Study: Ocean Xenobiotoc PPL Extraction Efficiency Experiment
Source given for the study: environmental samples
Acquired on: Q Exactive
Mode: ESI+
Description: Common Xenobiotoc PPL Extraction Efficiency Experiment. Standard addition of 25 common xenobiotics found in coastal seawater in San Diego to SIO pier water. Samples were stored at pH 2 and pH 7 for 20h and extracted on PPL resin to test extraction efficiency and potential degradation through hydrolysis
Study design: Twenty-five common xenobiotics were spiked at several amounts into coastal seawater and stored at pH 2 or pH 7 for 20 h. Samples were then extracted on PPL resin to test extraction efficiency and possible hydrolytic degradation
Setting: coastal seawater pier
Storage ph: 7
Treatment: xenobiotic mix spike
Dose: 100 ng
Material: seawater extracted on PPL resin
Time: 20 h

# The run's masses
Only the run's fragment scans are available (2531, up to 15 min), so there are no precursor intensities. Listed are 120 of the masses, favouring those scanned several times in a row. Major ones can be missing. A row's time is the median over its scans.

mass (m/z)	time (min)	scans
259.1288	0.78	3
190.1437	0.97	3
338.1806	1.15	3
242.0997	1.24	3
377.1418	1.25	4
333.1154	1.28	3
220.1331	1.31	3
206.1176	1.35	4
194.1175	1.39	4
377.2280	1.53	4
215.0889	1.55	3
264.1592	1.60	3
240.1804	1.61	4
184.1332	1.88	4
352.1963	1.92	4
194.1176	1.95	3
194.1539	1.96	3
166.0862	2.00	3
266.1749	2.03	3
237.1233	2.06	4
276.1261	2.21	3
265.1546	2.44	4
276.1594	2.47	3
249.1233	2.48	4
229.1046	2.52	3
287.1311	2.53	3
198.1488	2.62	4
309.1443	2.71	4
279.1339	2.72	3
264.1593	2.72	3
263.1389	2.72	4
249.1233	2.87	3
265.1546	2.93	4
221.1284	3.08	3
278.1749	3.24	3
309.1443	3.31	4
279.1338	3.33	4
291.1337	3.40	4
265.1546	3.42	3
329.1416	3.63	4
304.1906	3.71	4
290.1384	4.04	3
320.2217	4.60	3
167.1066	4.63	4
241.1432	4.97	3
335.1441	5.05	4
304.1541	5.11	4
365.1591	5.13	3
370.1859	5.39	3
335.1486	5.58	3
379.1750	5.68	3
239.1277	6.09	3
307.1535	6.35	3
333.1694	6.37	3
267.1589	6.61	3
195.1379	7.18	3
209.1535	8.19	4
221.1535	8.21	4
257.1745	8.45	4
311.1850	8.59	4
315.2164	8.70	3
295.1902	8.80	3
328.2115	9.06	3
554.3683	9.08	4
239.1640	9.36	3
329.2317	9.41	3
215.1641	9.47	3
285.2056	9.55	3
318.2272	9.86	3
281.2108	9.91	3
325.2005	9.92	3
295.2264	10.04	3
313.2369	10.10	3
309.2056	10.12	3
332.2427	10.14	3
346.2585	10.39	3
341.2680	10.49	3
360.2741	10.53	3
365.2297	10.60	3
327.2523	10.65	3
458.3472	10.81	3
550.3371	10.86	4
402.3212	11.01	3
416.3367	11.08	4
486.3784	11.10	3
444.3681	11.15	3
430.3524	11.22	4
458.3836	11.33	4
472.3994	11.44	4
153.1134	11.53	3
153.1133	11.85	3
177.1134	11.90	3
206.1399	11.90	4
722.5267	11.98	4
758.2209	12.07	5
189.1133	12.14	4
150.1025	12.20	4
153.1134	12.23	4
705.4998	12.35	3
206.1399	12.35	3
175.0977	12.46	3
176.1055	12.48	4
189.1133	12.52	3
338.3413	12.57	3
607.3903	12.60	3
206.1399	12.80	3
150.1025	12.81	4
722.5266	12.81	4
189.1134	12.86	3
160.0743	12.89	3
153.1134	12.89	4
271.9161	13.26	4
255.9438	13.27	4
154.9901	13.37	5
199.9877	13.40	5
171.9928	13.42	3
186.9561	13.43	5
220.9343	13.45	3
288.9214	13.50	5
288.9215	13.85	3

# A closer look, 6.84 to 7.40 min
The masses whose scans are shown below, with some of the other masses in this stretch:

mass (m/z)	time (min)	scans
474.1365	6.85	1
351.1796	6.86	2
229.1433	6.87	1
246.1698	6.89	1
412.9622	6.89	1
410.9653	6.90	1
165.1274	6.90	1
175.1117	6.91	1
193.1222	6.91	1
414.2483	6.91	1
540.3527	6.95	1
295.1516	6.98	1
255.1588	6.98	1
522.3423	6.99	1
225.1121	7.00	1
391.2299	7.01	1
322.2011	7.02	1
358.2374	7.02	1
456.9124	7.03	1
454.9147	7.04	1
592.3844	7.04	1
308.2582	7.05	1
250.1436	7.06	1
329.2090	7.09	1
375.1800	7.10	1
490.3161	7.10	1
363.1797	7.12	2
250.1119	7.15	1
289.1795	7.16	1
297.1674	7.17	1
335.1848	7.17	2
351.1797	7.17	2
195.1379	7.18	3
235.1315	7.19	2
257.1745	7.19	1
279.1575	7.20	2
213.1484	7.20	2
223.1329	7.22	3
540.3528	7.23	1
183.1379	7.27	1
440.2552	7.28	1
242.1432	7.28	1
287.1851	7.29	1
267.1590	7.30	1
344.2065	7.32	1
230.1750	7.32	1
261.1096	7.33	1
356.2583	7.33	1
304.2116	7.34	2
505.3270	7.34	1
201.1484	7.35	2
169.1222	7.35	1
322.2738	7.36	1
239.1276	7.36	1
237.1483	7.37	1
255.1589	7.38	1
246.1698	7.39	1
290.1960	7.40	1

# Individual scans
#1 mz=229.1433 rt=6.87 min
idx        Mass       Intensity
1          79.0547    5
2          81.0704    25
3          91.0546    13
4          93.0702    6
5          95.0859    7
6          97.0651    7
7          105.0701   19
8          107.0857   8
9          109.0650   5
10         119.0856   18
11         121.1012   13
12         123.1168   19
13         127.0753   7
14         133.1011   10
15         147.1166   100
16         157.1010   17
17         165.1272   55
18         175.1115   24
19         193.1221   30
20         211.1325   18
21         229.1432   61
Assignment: Fragment formulas: 193.1221 C12H17O2+, 165.1272 C11H17O+, 147.1166 C11H15+. Tentatively the lipid FA 12:2;O2 (C12H20O4, [M+H]+). Confidence 0.56.

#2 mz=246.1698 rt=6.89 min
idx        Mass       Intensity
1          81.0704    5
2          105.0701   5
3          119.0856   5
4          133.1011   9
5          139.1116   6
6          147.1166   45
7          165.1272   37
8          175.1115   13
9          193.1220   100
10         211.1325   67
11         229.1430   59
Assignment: Appears at about the same time as scan 1, and together they fit one molecule, C12H20O4, as [M+H]+ there and [M+NH4]+ here. Assigned ions: 229.1430 C12H21O4+, 211.1325 C12H19O3+, 193.1220 C12H17O2+, 147.1166 C11H15+. Tentatively the lipid FA 12:2;O2 (C12H20O4, [M+NH4]+). Confidence 0.69.

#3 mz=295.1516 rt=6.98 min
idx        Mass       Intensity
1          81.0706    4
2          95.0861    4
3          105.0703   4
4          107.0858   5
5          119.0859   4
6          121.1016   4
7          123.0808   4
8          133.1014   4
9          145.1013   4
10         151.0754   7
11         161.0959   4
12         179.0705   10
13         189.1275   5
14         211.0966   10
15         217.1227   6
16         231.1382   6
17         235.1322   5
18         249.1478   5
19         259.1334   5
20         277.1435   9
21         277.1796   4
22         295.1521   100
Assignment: C14H24NaO5+; most likely C14H24O5 as [M+Na]+. No structure assigned. This ion alone may not settle the call. Confidence 0.84.

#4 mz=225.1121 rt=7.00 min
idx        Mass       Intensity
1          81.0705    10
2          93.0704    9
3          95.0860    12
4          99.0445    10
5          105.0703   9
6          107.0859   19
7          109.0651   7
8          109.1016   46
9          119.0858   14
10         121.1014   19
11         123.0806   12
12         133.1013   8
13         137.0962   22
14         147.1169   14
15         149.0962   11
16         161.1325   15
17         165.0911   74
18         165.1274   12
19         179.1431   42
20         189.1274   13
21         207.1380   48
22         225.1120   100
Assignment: Fragment formulas: 165.0911 C10H13O2+, 137.0962 C9H13O+, 109.1016 C8H13+, 107.0859 C8H11+. C12H17O4+; most likely C12H16O4 as [M+H]+. No structure assigned. Confidence 0.84.

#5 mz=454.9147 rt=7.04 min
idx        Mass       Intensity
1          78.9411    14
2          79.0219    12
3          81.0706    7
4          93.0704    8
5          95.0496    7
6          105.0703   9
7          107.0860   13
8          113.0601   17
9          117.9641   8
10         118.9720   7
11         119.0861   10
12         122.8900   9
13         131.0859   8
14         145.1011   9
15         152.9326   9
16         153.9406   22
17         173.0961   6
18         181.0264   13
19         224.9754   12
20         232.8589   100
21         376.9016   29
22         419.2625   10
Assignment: Low-mass fragments fit 145.1011 C11H13+, 119.0861 C9H11+, 113.0601 C6H9O2+, 107.0860 C8H11+, 105.0703 C8H9+.

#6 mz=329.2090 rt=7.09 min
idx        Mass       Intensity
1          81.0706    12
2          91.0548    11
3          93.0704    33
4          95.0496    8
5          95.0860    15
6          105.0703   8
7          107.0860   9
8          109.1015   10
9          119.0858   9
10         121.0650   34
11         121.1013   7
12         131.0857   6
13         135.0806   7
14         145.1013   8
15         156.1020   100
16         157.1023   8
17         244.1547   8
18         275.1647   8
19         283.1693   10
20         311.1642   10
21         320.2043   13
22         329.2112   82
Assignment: Low-mass fragments fit 156.1020 C8H14NO2+, 121.0650 C8H9O+, 95.0860 C7H11+, 93.0704 C7H9+, 81.0706 C6H9+.

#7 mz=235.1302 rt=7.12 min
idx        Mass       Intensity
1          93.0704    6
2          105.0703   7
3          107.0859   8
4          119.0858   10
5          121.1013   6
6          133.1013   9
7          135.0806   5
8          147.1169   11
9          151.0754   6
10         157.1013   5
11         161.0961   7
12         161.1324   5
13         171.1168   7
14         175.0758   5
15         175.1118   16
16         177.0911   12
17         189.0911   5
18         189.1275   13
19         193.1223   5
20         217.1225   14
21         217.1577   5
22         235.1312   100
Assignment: C12H20NaO3+; most likely C12H20O3 as [M+Na]+. No structure assigned. This ion alone may not settle the call. Confidence 0.82.

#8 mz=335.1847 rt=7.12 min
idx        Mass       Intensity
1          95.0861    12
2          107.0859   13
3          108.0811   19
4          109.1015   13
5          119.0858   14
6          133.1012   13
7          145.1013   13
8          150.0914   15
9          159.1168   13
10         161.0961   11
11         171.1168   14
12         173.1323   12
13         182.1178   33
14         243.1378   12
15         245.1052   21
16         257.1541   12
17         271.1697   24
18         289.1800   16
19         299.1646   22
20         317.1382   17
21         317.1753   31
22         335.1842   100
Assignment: Fragment formulas: 317.1753 C19H25O4+, 299.1646 C19H23O3+, 289.1800 C18H25O3+, 271.1697 C18H23O2+, 171.1168 C13H15+, 119.0858 C9H11+. Ion formula probably C19H27O5+. Confidence 0.82.

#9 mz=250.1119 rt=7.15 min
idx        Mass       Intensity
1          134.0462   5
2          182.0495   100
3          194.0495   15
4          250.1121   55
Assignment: Peaks explained: 194.0495 C7H8N5S+, 182.0495 C6H8N5S+, 134.0462 C5H4N5+. [M+H]+ of C11H15N5S; best candidate, uncertain: N-(3-methylbut-2-enyl)-2-methylsulfanyl-7H-purin-6-amine, CSc1nc(NCC=C(C)C)c2[nH]cnc2n1. Confidence 0.61.
Possible structures for C11H15N5S [M+H]+ (probability):
  N-(3-methylbut-2-enyl)-2-methylsulfanyl-7H-purin-6-amine, CSc1nc(NCC=C(C)C)c2[nH]cnc2n1: 61%
  something else: 39%

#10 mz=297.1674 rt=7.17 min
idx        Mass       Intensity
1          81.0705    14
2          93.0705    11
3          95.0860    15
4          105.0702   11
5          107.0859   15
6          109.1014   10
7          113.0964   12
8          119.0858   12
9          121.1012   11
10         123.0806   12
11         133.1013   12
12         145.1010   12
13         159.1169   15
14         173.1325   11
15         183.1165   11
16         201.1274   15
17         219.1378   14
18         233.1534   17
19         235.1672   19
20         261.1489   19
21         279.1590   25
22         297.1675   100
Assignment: Ion formula probably C14H26NaO5+. This ion alone may not settle the call. Confidence 0.64.

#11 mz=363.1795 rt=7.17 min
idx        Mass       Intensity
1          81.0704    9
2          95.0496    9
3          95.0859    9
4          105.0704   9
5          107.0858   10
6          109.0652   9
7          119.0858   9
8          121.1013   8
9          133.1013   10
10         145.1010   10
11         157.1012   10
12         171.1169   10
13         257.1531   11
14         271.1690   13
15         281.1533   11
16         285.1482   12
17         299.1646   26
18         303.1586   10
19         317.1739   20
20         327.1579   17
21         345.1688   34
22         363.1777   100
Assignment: Losses from the precursor: C2H4O2 to 303.1586, CH2O2 + H2O to 299.1646. Low-mass fragments fit 171.1169 C13H15+, 157.1012 C12H13+, 109.0652 C7H9O+, 107.0858 C8H11+, 95.0859 C7H11+.

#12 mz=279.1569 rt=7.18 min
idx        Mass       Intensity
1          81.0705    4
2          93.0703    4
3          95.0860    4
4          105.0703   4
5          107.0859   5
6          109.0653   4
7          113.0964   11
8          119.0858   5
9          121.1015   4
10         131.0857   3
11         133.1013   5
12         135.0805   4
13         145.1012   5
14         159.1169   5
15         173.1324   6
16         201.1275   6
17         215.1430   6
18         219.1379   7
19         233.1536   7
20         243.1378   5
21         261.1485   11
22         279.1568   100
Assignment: Ion formula probably C14H24NaO4+. A better scan would help confirm this. Confidence 0.72.

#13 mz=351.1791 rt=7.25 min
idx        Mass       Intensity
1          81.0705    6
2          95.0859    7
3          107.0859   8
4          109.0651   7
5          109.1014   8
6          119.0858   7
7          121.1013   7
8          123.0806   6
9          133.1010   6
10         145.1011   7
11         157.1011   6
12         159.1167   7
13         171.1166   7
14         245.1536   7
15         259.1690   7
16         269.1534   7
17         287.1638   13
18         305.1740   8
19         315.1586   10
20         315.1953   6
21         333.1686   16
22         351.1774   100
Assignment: Candidate ion formulas, none certain: C18H24N4NaO2+ 0.09. Losses from the precursor: H2O to 333.1686, 2 H2O to 315.1586, CH2O2 to 305.1740, CH2O2 + H2O to 287.1638. Low-mass fragments fit 119.0858 C9H11+, 109.1014 C8H13+, 109.0651 C7H9O+, 107.0859 C8H11+, 95.0859 C7H11+.

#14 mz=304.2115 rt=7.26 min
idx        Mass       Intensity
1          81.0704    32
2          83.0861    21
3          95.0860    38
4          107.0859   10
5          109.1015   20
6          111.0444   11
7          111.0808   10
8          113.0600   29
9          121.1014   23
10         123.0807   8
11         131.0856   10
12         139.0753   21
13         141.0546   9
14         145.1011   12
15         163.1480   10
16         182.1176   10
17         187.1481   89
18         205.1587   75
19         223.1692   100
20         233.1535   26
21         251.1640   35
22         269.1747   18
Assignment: Peaks explained: 223.1692 C14H23O2+, 187.1481 C14H19+. Ion formula C15H30NO5+; adduct and structure open. Confidence 1.00.

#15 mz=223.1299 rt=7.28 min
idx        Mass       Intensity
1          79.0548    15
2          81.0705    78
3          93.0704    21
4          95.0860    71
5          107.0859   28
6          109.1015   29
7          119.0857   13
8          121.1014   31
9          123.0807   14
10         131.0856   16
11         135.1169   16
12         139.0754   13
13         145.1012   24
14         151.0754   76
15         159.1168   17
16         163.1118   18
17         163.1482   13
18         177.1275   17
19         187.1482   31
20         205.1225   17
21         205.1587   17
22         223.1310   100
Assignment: Fragments: 109.1015 C8H13+, 95.0860 C7H11+, 81.0705 C6H9+. Ion formula probably C11H20NaO3+. Confidence 0.65.

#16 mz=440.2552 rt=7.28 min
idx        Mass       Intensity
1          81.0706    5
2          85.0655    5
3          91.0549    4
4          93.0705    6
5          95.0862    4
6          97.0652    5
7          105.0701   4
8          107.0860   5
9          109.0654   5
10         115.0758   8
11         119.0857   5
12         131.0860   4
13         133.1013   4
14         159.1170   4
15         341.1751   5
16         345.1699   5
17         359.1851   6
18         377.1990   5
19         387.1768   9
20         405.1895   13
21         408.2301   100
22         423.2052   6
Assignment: Candidate ion formulas, none certain: C23H39NO5P+ 0.37. Losses from the precursor: CH4O to 408.2301. Low-mass fragments fit 119.0857 C9H11+, 115.0758 C6H11O2+, 109.0654 C7H9O+, 97.0652 C6H9O+, 93.0705 C7H9+.

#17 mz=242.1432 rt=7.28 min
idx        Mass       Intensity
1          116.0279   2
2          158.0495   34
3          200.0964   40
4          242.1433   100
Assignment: Neutral losses: C3H6 (propene) to 200.0964. C10H19N5S, seen as [M+H]+. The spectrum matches Prometryn, CSc1nc(NC(C)C)nc(NC(C)C)n1 (MSI level 2).

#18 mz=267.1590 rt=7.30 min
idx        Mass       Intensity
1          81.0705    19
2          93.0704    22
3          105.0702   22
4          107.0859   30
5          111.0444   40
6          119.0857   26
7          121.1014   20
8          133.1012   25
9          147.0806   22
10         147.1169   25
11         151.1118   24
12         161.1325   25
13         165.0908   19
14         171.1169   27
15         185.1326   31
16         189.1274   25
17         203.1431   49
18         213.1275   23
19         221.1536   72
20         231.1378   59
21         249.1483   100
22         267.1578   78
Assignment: Losses: H2O (water) to 249.1483. [M+H]+ of C15H22O4. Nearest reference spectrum Verrucarol, CC1=CC2OC3CC(O)C(C)(C2(CO)CC1)C31CO1; the fit is partial, so an isomer is as likely. Ambiguous: CC(C(=O)O)=C1CCC2(C)CCC(O)C(C)C2C1=O fits too.

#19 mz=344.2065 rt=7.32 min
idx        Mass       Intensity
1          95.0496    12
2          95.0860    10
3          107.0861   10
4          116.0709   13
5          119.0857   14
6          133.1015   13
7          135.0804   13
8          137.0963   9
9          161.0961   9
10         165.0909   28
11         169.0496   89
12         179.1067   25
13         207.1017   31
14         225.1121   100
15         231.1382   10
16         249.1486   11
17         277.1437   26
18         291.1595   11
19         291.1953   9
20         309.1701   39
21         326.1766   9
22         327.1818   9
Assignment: Ion formula probably C17H30NO6+. The call may need more than this one scan. Confidence 0.76.

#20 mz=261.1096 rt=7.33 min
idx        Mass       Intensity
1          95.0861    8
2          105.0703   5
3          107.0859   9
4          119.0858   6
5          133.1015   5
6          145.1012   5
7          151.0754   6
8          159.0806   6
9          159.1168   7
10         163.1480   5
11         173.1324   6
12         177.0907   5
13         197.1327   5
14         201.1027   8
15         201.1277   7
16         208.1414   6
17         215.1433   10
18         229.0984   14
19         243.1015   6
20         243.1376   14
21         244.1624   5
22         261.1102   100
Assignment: C13H18NaO4+; most likely C13H18O4 as [M+Na]+. No structure assigned. This ion alone may not settle the call. Confidence 0.85.

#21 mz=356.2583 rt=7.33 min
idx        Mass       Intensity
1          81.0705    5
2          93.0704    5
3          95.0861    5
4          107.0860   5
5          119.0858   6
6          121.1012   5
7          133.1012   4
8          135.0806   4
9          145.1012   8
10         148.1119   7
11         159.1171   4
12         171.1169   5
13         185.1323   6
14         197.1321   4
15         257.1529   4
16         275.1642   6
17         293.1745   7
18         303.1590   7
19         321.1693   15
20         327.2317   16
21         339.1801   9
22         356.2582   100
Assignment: Assigned ions: 185.1323 C14H17+, 148.1119 C10H14N+, 145.1012 C11H13+, 119.0858 C9H11+, 95.0861 C7H11+, 81.0705 C6H9+. C23H34NO2+; most likely C23H33NO2 as [M+H]+. No structure assigned. Confidence 0.78.

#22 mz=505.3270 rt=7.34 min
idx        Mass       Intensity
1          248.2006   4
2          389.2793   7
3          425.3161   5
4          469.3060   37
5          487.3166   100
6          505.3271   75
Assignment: Assigned product ions: 487.3166 C28H43N2O5+, 469.3060 C28H41N2O4+. Ion formula C28H45N2O6+; adduct and structure open. Confidence 0.97.

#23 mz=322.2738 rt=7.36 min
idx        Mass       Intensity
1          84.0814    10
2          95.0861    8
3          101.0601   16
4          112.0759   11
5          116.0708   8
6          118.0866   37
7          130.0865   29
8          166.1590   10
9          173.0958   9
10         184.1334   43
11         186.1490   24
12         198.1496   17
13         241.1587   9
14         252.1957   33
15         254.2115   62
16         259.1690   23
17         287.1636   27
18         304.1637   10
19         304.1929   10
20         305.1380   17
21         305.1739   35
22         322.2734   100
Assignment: Assigned product ions: 254.2115 C15H28NO2+, 252.1957 C15H26NO2+, 186.1490 C10H20NO2+, 184.1334 C10H18NO2+, 130.0865 C6H12NO2+, 118.0866 C5H12NO2+. Ion formula C20H36NO2+; adduct and structure open. Confidence 0.91.

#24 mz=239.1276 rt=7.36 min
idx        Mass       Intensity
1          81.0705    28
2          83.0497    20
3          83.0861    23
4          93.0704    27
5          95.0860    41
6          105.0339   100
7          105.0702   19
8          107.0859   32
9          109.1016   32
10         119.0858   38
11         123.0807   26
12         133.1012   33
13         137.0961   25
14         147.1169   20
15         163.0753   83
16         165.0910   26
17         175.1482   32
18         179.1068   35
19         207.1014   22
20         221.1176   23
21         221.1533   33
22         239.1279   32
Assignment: Comes out with scan 20, and together they fit one molecule, C13H18O4, as [M+Na]+ there and [M+H]+ here. That would make the ion C13H19O4+.

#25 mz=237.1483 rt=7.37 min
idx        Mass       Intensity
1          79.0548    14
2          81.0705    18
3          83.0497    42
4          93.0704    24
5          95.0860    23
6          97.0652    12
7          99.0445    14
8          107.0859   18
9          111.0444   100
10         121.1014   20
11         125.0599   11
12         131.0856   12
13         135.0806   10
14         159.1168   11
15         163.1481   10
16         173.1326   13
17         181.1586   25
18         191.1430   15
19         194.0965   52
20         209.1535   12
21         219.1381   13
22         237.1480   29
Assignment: Fragment formulas: 181.1586 C12H21O+, 111.0444 C6H7O2+, 95.0860 C7H11+, 93.0704 C7H9+, 83.0497 C5H7O+, 81.0705 C6H9+. Ion formula C14H21O3+; adduct and structure open. Confidence 1.00.

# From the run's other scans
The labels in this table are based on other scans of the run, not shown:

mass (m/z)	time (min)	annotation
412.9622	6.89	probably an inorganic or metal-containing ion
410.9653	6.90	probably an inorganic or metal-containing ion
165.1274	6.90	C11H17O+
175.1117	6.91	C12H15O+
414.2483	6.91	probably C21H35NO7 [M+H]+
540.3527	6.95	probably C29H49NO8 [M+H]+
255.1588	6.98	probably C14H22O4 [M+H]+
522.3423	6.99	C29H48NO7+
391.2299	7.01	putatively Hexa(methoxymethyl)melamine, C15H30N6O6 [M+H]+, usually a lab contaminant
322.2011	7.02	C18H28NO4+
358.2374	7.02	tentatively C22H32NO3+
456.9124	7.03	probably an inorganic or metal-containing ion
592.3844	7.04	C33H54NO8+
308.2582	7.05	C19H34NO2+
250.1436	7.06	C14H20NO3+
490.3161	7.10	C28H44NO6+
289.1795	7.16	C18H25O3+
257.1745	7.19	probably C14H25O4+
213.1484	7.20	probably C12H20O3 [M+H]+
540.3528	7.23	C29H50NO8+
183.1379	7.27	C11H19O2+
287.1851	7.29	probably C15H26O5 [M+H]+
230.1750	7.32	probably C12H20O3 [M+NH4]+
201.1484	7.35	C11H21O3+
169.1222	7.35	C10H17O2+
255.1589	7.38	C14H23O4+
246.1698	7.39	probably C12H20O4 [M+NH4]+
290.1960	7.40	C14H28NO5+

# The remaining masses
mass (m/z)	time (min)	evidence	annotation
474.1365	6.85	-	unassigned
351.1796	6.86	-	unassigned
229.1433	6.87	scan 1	tentatively FA 12:2;O2, C12H20O4 [M+H]+
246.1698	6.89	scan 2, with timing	probably [M+NH4]+ of the molecule that gives 229.1433 (tentatively FA 12:2;O2)
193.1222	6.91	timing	probably [M+H-2H2O]+ of the molecule that gives 229.1433 (tentatively FA 12:2;O2)
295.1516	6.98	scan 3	probably C14H24O5 [M+Na]+
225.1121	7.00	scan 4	probably C12H16O4 [M+H]+
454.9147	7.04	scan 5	unassigned
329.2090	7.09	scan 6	unassigned
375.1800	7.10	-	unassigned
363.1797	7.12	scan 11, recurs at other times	unassigned (perhaps background, or a peak's tail)
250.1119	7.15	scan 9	tentatively N-(3-methylbut-2-enyl)-2-methylsulfanyl-7H-purin-6-amine, C11H15N5S [M+H]+
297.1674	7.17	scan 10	tentatively C14H26NaO5+
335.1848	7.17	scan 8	tentatively C19H27O5+
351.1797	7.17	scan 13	unassigned
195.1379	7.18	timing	probably [M+H-H2O]+ of the molecule that gives 213.1484 (C12H20O3)
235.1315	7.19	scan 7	probably C12H20O3 [M+Na]+
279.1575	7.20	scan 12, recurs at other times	tentatively C14H24NaO4+ (perhaps background, or a peak's tail)
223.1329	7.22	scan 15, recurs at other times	tentatively C11H20NaO3+ (perhaps background, or a peak's tail)
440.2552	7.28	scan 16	unassigned
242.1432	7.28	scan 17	putatively Prometryn, C10H19N5S [M+H]+
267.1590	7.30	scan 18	tentatively Verrucarol or an isomer, C15H22O4 [M+H]+
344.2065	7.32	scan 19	tentatively C17H30NO6+
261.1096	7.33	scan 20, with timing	probably [M+Na]+ of the molecule that gives 239.1276 (C13H18O4)
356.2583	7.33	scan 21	probably C23H33NO2 [M+H]+
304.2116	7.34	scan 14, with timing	probably [M+NH4]+ of the molecule that gives 287.1851 (C15H26O5)
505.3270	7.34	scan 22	C28H45N2O6+
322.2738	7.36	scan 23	C20H36NO2+
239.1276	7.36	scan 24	probably C13H18O4 [M+H]+
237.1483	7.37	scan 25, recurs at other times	C14H21O3+ (perhaps background, or a peak's tail)

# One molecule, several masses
- At 6.87 min, 3 masses probably come from one molecule, tentatively FA 12:2;O2 (C12H20O4): 229.1433 [M+H]+, 246.1698 [M+NH4]+ and 193.1222 [M+H-2H2O]+.
- At 7.20 min, 2 masses probably come from one molecule, C12H20O3: 213.1484 [M+H]+ and 195.1379 [M+H-H2O]+.
- At 7.29 min, 2 masses probably come from one molecule, C15H26O5: 287.1851 [M+H]+ and 304.2116 [M+NH4]+.
- At 7.36 min, 2 masses probably come from one molecule, C13H18O4: 239.1276 [M+H]+ and 261.1096 [M+Na]+.